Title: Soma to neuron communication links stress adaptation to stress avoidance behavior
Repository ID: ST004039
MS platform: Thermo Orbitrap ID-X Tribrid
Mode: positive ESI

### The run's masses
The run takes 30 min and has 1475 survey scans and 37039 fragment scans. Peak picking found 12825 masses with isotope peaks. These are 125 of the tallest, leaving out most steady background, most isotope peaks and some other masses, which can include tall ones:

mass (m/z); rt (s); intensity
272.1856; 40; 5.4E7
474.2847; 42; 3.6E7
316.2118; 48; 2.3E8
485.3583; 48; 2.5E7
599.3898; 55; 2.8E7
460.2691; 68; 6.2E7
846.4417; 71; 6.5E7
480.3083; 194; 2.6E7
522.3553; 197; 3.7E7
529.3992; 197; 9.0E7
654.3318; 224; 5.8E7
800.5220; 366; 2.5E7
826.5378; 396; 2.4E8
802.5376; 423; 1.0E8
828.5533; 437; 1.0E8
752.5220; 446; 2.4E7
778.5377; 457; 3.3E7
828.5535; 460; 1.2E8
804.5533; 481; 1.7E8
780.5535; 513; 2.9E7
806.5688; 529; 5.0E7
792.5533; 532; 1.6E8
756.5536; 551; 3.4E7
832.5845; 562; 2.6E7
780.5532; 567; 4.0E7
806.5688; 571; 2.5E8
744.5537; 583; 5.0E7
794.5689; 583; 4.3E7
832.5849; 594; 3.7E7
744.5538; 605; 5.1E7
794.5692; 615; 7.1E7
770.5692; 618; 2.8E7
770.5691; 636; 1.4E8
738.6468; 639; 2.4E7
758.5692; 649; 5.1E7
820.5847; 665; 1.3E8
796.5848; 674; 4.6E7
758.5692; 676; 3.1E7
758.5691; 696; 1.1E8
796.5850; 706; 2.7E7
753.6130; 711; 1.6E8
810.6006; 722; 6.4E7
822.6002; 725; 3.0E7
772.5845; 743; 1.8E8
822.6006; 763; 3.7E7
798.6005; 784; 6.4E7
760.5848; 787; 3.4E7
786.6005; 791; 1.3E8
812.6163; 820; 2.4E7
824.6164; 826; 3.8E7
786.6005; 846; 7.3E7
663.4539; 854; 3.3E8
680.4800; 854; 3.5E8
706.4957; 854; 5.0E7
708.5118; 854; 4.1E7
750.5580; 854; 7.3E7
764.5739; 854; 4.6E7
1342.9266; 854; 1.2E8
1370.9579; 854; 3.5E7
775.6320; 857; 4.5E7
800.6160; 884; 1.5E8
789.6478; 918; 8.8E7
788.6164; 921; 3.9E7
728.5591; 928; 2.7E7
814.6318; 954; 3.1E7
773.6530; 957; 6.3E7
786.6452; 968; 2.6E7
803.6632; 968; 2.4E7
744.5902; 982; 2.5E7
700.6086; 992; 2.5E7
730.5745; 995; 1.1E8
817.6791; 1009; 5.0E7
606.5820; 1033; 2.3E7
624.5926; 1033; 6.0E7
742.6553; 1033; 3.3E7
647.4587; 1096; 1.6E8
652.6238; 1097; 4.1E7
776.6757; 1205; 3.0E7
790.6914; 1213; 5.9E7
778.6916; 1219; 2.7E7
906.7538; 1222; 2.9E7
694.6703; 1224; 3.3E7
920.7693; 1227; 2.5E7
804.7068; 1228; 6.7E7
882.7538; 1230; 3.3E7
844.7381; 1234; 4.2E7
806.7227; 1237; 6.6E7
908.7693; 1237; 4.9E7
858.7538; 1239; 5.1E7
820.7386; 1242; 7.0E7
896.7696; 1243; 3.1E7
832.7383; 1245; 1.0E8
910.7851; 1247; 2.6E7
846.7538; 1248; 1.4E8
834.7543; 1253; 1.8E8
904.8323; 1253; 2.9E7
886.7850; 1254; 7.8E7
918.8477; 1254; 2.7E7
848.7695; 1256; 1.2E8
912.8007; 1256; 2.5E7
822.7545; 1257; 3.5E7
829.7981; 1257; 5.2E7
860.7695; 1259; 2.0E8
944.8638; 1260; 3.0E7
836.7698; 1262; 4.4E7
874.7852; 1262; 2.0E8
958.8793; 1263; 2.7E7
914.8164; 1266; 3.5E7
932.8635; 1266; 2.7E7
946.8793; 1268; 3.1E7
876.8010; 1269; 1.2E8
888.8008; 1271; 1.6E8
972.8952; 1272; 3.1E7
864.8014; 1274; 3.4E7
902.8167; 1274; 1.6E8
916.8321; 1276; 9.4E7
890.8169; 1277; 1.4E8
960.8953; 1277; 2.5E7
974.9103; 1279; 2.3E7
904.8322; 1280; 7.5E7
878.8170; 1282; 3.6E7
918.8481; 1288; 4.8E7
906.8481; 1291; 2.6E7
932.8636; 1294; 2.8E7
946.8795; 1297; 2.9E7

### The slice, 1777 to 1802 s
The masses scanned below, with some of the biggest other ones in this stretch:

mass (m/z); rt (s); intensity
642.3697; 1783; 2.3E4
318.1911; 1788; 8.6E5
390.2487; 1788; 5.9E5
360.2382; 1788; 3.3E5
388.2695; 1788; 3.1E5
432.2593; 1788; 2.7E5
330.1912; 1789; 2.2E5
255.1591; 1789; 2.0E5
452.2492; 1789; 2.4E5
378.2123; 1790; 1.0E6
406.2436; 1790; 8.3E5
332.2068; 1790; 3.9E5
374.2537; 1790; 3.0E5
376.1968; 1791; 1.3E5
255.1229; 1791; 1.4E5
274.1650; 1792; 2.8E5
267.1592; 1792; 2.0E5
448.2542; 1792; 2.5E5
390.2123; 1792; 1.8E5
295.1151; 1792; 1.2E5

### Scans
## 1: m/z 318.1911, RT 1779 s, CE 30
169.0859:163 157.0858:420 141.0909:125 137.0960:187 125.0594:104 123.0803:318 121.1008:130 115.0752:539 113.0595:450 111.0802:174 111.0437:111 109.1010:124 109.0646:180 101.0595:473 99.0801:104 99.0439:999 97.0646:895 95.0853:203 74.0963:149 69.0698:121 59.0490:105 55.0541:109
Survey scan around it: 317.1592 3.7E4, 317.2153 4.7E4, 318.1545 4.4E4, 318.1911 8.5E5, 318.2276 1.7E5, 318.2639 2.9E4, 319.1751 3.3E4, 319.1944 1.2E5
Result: The ion is C15H28NO6+. Estimated probability 0.94.
Annotated peaks: 55.0541 C4H7+; 59.0490 C3H7O+; 69.0698 C5H9+; 95.0853 C7H11+; 97.0646 C6H9O+; 99.0439 C5H7O2+; 99.0801 C6H11O+; 101.0595 C5H9O2+; 109.0646 C7H9O+; 109.1010 C8H13+; 111.0437 C6H7O2+; 111.0802 C7H11O+; 113.0595 C6H9O2+; 115.0752 C6H11O2+; 121.1008 C9H13+; 123.0803 C8H11O+; 125.0594 C7H9O2+; 137.0960 C9H13O+; 141.0909 C8H13O2+; 157.0858 C8H13O3+; 169.0859 C9H13O3+

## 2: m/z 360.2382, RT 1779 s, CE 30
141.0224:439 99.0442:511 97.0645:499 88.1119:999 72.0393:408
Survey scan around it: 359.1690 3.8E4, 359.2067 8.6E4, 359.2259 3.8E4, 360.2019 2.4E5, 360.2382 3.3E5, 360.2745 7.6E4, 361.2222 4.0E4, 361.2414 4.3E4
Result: Best ion formula, uncertain: C18H34NO6+. This scan alone may not settle the call. Estimated probability 0.88. The spectrum may be mixed.
Annotated peaks: 88.1119 C5H14N+; 97.0645 C6H9O+; 99.0442 C5H7O2+

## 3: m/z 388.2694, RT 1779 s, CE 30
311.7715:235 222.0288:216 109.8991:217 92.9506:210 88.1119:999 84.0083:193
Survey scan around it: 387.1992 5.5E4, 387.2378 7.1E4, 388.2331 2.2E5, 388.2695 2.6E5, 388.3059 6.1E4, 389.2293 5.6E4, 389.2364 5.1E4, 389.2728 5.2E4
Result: Best ion formula, uncertain: C20H38NO6+. Estimated probability 0.66. The spectrum may be mixed.
Annotated peaks: 84.0083 C3H2NO2+; 88.1119 C5H14N+

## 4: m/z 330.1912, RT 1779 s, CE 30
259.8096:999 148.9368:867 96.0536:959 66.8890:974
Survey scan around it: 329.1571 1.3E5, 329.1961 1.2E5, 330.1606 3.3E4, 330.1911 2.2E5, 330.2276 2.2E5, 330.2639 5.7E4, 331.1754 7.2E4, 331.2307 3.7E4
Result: The ion is C16H28NO6+. This scan alone may not settle the call. Some main peaks are unassigned, so the spectrum may be mixed. The spectrum may be mixed.

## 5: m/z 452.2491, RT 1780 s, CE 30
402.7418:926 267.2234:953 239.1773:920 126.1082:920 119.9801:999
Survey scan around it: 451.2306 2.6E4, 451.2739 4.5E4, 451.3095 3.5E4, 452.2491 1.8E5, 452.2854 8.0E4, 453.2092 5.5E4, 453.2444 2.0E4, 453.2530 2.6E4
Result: Best ion formula, uncertain: C20H38NO10+. This ion alone may not settle the call. Some main peaks are unassigned, so the spectrum may be mixed.

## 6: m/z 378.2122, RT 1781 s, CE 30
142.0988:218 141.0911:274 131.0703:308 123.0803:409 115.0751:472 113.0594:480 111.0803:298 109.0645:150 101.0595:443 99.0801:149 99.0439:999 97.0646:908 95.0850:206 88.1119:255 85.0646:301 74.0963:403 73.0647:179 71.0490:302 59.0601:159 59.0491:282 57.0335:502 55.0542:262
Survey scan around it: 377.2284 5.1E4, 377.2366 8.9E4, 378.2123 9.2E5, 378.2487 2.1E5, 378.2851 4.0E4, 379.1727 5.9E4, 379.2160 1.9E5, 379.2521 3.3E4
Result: The ion is C17H32NO8+. Estimated probability 0.91.
Annotated peaks: 55.0542 C4H7+; 57.0335 C3H5O+; 59.0491 C3H7O+; 71.0490 C4H7O+; 73.0647 C4H9O+; 85.0646 C5H9O+; 95.0850 C7H11+; 97.0646 C6H9O+; 99.0439 C5H7O2+; 99.0801 C6H11O+; 101.0595 C5H9O2+; 109.0645 C7H9O+; 111.0803 C7H11O+; 113.0594 C6H9O2+; 115.0751 C6H11O2+; 123.0803 C8H11O+; 131.0703 C6H11O3+; 141.0911 C8H13O2+

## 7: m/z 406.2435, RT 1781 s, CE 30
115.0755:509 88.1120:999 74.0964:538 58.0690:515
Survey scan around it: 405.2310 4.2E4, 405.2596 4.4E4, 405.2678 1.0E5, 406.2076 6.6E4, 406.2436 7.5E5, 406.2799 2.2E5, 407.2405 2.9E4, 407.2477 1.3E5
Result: Best ion formula, uncertain: C19H36NO8+. This scan alone may not settle the call. Estimated probability 0.75.
Annotated peaks: 115.0755 C6H11O2+

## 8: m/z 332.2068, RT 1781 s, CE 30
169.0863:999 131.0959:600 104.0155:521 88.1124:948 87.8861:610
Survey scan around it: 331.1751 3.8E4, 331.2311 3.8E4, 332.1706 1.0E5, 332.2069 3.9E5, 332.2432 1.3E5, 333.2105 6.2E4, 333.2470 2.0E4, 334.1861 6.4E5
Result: The ion is C16H30NO6+. This scan alone may not settle the call. Estimated probability 0.92.
Annotated peaks: 88.1124 C5H14N+; 169.0863 C9H13O3+

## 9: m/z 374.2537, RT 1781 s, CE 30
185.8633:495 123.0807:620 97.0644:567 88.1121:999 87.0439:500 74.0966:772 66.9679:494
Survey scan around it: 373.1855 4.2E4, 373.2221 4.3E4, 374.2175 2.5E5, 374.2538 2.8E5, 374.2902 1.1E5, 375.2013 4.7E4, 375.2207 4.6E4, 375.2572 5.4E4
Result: Best ion formula, uncertain: C19H36NO6+. This scan alone may not settle the call. Estimated probability 0.88. The spectrum may be mixed.
Annotated peaks: 74.0966 C4H12N+; 87.0439 C4H7O2+; 88.1121 C5H14N+; 97.0644 C6H9O+; 123.0807 C8H11O+

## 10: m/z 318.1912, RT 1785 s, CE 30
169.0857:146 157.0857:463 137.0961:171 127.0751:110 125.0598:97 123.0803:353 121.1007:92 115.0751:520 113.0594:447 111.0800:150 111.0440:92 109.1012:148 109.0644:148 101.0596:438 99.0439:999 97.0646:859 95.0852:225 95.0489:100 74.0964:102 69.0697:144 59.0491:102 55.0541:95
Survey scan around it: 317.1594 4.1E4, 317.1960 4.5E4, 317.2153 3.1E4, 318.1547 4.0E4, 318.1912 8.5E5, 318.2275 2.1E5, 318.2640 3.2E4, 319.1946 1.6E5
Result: The ion is C15H28NO6+. Estimated probability 0.98.
Annotated peaks: 55.0541 C4H7+; 59.0491 C3H7O+; 69.0697 C5H9+; 95.0489 C6H7O+; 95.0852 C7H11+; 97.0646 C6H9O+; 99.0439 C5H7O2+; 101.0596 C5H9O2+; 109.0644 C7H9O+; 109.1012 C8H13+; 111.0440 C6H7O2+; 111.0800 C7H11O+; 113.0594 C6H9O2+; 115.0751 C6H11O2+; 121.1007 C9H13+; 123.0803 C8H11O+; 125.0598 C7H9O2+; 127.0751 C7H11O2+; 137.0961 C9H13O+; 157.0857 C8H13O3+; 169.0857 C9H13O3+

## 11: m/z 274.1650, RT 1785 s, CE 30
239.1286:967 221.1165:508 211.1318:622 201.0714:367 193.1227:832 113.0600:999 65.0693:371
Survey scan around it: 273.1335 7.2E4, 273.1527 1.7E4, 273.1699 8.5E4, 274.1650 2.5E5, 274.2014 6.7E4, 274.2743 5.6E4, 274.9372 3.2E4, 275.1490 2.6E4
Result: C13H24NO5+; most likely C13H20O5 as [M+NH4]+. No structure assigned. Estimated probability 0.96.
Annotated peaks: 113.0600 C6H9O2+; 193.1227 C12H17O2+; 211.1318 C12H19O3+ (CH5NO2 lost); 221.1165 C13H17O3+ (2 H2O + NH3 lost)

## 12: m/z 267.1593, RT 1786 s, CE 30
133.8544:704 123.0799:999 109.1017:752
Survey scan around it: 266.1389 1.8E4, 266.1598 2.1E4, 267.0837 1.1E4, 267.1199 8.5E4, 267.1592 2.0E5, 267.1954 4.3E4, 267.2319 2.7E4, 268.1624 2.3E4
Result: The ion is C15H23O4+. Estimated probability 0.95.
Annotated peaks: 109.1017 C8H13+; 123.0799 C8H11O+

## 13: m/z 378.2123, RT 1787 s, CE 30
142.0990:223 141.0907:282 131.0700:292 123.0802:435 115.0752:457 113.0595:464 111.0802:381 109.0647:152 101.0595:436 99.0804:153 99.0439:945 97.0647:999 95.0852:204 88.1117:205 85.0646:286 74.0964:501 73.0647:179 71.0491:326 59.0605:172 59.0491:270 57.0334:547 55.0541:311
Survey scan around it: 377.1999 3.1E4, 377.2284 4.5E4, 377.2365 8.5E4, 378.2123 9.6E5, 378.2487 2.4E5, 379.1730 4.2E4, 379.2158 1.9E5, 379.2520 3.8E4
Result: The ion is C17H32NO8+. Estimated probability 0.91.
Annotated peaks: 55.0541 C4H7+; 57.0334 C3H5O+; 59.0491 C3H7O+; 71.0491 C4H7O+; 73.0647 C4H9O+; 85.0646 C5H9O+; 95.0852 C7H11+; 97.0647 C6H9O+; 99.0439 C5H7O2+; 99.0804 C6H11O+; 101.0595 C5H9O2+; 109.0647 C7H9O+; 111.0802 C7H11O+; 113.0595 C6H9O2+; 115.0752 C6H11O2+; 123.0802 C8H11O+; 131.0700 C6H11O3+; 141.0907 C8H13O2+

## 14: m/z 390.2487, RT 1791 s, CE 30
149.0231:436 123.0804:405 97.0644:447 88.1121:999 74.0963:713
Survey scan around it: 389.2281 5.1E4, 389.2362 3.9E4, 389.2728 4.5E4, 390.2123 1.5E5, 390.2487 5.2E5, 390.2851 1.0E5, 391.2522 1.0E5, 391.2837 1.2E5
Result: Best ion formula, uncertain: C19H36NO7+. Estimated probability 0.79.
Annotated peaks: 74.0963 C4H12N+; 88.1121 C5H14N+; 97.0644 C6H9O+; 123.0804 C8H11O+; 149.0231 C8H5O3+

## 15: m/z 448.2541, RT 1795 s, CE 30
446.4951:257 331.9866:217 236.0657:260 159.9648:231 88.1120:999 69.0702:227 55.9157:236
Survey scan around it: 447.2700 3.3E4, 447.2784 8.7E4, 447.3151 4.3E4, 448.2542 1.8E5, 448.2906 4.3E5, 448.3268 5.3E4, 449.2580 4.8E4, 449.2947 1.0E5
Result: By mass alone: 88.1120 C5H14N+, 69.0702 C5H9+. Formula: undetermined. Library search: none. The spectrum may be mixed.

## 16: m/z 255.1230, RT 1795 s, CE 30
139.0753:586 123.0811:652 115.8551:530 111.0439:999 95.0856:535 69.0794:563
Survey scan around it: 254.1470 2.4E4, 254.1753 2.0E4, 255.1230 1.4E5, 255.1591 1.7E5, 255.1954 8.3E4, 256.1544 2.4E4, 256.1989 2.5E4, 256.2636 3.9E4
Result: The ion is C13H19O5+. This scan alone may not settle the call. Estimated probability 0.92. The spectrum may be mixed.
Annotated peaks: 95.0856 C7H11+; 111.0439 C6H7O2+; 123.0811 C8H11O+; 139.0753 C8H11O2+

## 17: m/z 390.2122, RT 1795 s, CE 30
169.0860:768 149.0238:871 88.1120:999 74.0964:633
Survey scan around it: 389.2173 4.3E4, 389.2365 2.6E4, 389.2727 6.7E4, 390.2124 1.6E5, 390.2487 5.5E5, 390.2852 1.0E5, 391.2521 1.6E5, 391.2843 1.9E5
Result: Best ion formula, uncertain: C18H32NO8+. Estimated probability 0.59. The spectrum may be mixed.
Annotated peaks: 74.0964 C4H12N+; 88.1120 C5H14N+; 149.0238 C8H5O3+; 169.0860 C9H13O3+

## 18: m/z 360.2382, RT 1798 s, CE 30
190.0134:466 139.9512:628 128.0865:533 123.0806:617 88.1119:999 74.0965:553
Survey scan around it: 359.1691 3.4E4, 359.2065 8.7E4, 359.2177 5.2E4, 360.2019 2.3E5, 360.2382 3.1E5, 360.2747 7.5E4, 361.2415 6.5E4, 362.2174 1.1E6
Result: Best ion formula, uncertain: C18H34NO6+. This scan alone may not settle the call. Estimated probability 0.78. The spectrum may be mixed.
Annotated peaks: 74.0965 C4H12N+; 88.1119 C5H14N+; 123.0806 C8H11O+

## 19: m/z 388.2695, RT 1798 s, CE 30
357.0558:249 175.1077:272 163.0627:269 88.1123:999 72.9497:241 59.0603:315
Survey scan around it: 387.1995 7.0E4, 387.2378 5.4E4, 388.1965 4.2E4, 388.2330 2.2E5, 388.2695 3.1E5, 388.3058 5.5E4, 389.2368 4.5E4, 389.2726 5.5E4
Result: The ion is C20H38NO6+. This scan alone may not settle the call. Estimated probability 0.91. The spectrum may be mixed.
Annotated peaks: 88.1123 C5H14N+; 163.0627 C9H9NO2+•

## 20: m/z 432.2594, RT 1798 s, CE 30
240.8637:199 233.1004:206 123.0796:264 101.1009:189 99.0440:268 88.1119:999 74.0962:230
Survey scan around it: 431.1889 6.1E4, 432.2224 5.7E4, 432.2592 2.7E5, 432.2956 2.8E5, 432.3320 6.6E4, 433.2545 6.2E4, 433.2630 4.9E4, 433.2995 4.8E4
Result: Best ion formula, uncertain: C21H38NO8+. This scan alone may not settle the call. Estimated probability 0.77. The spectrum may be mixed.
Annotated peaks: 74.0962 C4H12N+; 88.1119 C5H14N+; 99.0440 C5H7O2+; 123.0796 C8H11O+

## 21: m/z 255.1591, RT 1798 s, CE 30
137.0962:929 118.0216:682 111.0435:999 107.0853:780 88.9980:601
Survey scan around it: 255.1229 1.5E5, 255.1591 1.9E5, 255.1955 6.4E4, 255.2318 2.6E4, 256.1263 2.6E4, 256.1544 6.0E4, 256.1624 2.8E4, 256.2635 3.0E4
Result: Best ion formula, uncertain: C14H23O4+. Estimated probability 0.85. The spectrum may be mixed.
Annotated peaks: 107.0853 C8H11+; 111.0435 C6H7O2+; 137.0962 C9H13O+

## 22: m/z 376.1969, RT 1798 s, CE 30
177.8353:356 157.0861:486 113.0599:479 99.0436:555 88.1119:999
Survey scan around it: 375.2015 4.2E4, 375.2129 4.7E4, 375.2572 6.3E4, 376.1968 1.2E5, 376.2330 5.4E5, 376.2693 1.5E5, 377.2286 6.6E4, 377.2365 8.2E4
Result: Best ion formula, uncertain: C17H30NO8+. This scan alone may not settle the call. Estimated probability 0.84. The spectrum may be mixed.
Annotated peaks: 99.0436 C5H7O2+; 113.0599 C6H9O2+; 157.0861 C8H13O3+

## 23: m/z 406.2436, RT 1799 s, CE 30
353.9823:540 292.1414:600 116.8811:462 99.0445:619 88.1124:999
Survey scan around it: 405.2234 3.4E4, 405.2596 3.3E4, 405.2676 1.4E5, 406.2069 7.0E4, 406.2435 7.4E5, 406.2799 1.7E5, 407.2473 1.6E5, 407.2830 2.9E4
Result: Best ion formula, uncertain: C19H36NO8+. This scan alone may not settle the call. Estimated probability 0.75.
Annotated peaks: 99.0445 C5H7O2+

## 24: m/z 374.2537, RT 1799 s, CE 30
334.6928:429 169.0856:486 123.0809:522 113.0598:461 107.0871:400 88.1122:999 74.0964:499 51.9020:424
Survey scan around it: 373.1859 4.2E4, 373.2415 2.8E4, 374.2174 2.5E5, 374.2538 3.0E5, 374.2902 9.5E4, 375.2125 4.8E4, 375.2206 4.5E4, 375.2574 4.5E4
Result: Best ion formula, uncertain: C19H36NO6+. This scan alone may not settle the call. Estimated probability 0.87. The spectrum may be mixed.
Annotated peaks: 74.0964 C4H12N+; 88.1122 C5H14N+; 113.0598 C6H9O2+; 123.0809 C8H11O+; 169.0856 C9H13O3+

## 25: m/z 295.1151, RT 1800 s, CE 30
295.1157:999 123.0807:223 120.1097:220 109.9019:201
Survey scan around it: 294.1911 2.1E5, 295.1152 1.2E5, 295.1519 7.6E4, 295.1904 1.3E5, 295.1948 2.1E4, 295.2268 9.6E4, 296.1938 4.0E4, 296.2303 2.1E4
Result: The ion is C13H20NaO6+. This ion alone may not settle the call. The spectrum may be mixed.

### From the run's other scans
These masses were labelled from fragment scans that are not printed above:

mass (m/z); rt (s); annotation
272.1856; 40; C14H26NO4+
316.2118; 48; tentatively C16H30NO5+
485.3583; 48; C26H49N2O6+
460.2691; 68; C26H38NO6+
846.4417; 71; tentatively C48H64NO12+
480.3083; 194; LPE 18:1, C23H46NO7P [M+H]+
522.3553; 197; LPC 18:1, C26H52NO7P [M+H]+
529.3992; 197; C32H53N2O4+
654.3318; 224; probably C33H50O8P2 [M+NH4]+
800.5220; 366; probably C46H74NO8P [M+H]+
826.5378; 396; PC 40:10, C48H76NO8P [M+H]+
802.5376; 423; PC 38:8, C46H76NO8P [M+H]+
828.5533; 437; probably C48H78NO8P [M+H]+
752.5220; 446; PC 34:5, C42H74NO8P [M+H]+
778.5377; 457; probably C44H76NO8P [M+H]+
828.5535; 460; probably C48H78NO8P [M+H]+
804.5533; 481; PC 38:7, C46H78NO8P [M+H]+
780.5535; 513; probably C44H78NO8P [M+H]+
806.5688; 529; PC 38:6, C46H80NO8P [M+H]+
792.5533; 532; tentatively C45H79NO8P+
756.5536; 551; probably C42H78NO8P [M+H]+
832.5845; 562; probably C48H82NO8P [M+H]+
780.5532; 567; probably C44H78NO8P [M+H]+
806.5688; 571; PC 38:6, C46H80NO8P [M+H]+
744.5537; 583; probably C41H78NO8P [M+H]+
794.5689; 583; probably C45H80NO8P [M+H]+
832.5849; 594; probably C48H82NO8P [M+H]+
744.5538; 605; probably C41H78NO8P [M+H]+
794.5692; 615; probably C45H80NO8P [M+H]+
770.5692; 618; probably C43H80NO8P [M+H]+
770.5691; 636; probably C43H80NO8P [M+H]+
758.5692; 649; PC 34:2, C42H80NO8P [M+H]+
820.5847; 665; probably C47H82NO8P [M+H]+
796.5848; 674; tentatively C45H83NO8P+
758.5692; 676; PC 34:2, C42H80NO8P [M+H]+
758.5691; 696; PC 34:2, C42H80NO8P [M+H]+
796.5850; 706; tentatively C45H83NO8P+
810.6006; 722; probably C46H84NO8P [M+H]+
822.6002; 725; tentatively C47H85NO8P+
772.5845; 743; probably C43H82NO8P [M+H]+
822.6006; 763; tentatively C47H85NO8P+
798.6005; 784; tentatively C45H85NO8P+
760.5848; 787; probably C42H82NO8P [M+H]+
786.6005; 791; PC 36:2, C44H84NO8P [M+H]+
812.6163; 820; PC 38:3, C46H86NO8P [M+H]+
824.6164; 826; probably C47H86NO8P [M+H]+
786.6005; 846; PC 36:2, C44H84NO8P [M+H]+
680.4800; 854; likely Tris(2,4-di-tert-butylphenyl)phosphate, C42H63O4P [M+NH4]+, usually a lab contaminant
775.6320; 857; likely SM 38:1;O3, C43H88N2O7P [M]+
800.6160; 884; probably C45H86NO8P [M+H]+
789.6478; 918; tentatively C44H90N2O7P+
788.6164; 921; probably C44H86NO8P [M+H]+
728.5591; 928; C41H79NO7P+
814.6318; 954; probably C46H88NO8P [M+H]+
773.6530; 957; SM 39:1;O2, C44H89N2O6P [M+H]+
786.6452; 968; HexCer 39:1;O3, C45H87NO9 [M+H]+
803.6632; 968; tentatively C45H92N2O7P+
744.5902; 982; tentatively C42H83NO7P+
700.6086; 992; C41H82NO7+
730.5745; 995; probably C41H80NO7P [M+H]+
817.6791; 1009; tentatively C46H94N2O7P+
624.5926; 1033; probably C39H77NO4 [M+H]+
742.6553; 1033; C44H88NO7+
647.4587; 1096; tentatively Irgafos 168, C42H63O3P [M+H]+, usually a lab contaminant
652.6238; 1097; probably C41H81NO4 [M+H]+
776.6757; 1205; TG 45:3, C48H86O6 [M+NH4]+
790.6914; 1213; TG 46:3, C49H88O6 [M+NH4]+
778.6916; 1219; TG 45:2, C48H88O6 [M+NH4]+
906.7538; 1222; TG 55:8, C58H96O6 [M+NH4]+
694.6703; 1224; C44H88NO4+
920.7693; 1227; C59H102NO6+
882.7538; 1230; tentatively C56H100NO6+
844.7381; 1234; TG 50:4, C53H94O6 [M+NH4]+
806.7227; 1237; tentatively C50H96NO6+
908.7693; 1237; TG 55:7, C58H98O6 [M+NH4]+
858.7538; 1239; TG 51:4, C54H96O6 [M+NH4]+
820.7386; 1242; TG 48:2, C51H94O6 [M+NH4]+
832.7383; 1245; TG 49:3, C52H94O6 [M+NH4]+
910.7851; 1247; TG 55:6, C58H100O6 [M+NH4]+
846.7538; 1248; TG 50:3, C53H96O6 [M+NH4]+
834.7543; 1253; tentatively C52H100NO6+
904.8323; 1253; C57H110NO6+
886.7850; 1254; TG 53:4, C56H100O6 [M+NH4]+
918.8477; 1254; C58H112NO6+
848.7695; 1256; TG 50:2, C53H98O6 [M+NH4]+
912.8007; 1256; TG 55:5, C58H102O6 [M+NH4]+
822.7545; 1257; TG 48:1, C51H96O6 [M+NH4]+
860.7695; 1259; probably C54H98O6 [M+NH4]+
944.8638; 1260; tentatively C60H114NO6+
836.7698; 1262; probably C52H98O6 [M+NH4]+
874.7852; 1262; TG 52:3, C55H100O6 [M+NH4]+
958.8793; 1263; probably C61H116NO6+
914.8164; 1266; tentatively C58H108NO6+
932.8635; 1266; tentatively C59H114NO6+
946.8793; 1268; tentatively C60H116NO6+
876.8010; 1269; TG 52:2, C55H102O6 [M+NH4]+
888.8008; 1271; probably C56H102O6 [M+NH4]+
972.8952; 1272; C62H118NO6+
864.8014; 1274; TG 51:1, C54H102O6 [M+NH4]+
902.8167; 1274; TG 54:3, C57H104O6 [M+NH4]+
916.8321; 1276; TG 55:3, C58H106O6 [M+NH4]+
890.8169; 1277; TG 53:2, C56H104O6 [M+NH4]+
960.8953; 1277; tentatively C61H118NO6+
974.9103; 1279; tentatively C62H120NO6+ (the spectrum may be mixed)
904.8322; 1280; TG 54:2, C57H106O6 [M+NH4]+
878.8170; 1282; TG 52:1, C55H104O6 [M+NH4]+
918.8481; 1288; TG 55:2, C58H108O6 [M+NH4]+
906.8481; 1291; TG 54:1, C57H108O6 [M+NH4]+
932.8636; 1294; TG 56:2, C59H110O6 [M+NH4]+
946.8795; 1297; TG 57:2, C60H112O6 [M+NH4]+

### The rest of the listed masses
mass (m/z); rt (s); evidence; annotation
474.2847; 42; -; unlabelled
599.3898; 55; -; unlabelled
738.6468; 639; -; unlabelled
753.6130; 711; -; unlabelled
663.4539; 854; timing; probably [M+H]+ of the molecule that gives 680.4800 (likely Tris(2,4-di-tert-butylphenyl)phosphate), usually a lab contaminant
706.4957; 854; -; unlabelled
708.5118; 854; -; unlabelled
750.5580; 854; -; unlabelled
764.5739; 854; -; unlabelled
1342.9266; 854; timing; probably [2M+NH4]+ of the molecule that gives 680.4800 (likely Tris(2,4-di-tert-butylphenyl)phosphate), usually a lab contaminant
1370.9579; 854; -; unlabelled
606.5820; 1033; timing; probably [M+H-H2O]+ of the molecule that gives 624.5926 (C39H77NO4)
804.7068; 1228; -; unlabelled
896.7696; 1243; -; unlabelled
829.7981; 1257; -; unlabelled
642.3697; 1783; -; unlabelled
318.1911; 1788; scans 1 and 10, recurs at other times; C15H28NO6+ (perhaps background, or a peak's tail)
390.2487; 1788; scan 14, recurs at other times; tentatively C19H36NO7+ (perhaps background, or a peak's tail)
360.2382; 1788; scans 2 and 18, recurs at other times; tentatively C18H34NO6+ (the spectrum may be mixed) (perhaps background, or a peak's tail)
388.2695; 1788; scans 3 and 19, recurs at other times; tentatively C20H38NO6+ (the spectrum may be mixed) (perhaps background, or a peak's tail)
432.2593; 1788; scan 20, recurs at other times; tentatively C21H38NO8+ (the spectrum may be mixed) (perhaps background, or a peak's tail)
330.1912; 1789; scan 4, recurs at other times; probably C16H28NO6+ (the spectrum may be mixed) (perhaps background, or a peak's tail)
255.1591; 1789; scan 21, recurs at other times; tentatively C14H23O4+ (the spectrum may be mixed) (perhaps background, or a peak's tail)
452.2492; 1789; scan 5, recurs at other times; tentatively C20H38NO10+ (the spectrum may be mixed) (perhaps background, or a peak's tail)
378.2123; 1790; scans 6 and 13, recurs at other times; C17H32NO8+ (perhaps background, or a peak's tail)
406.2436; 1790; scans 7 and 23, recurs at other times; tentatively C19H36NO8+ (perhaps background, or a peak's tail)
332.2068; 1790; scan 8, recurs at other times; probably C16H30NO6+ (perhaps background, or a peak's tail)
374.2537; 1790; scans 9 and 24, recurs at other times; tentatively C19H36NO6+ (the spectrum may be mixed) (perhaps background, or a peak's tail)
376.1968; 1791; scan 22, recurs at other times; tentatively C17H30NO8+ (the spectrum may be mixed) (perhaps background, or a peak's tail)
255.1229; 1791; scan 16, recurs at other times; probably C13H19O5+ (the spectrum may be mixed) (perhaps background, or a peak's tail)
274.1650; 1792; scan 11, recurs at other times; probably C13H20O5 [M+NH4]+ (perhaps background, or a peak's tail)
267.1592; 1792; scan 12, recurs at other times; C15H23O4+ (perhaps background, or a peak's tail)
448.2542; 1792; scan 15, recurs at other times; unlabelled (perhaps background, or a peak's tail)
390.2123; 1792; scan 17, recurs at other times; tentatively C18H32NO8+ (the spectrum may be mixed) (perhaps background, or a peak's tail)
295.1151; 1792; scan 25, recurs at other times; probably C13H20NaO6+ (the spectrum may be mixed) (perhaps background, or a peak's tail)

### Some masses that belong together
- At 854 s, 3 masses probably come from one molecule, likely Tris(2,4-di-tert-butylphenyl)phosphate (C42H63O4P), usually a lab contaminant: 680.4800 [M+NH4]+, 663.4539 [M+H]+ and 1342.9266 [2M+NH4]+.
- At 1033 s, 2 masses probably come from one molecule, C39H77NO4: 624.5926 [M+H]+ and 606.5820 [M+H-H2O]+.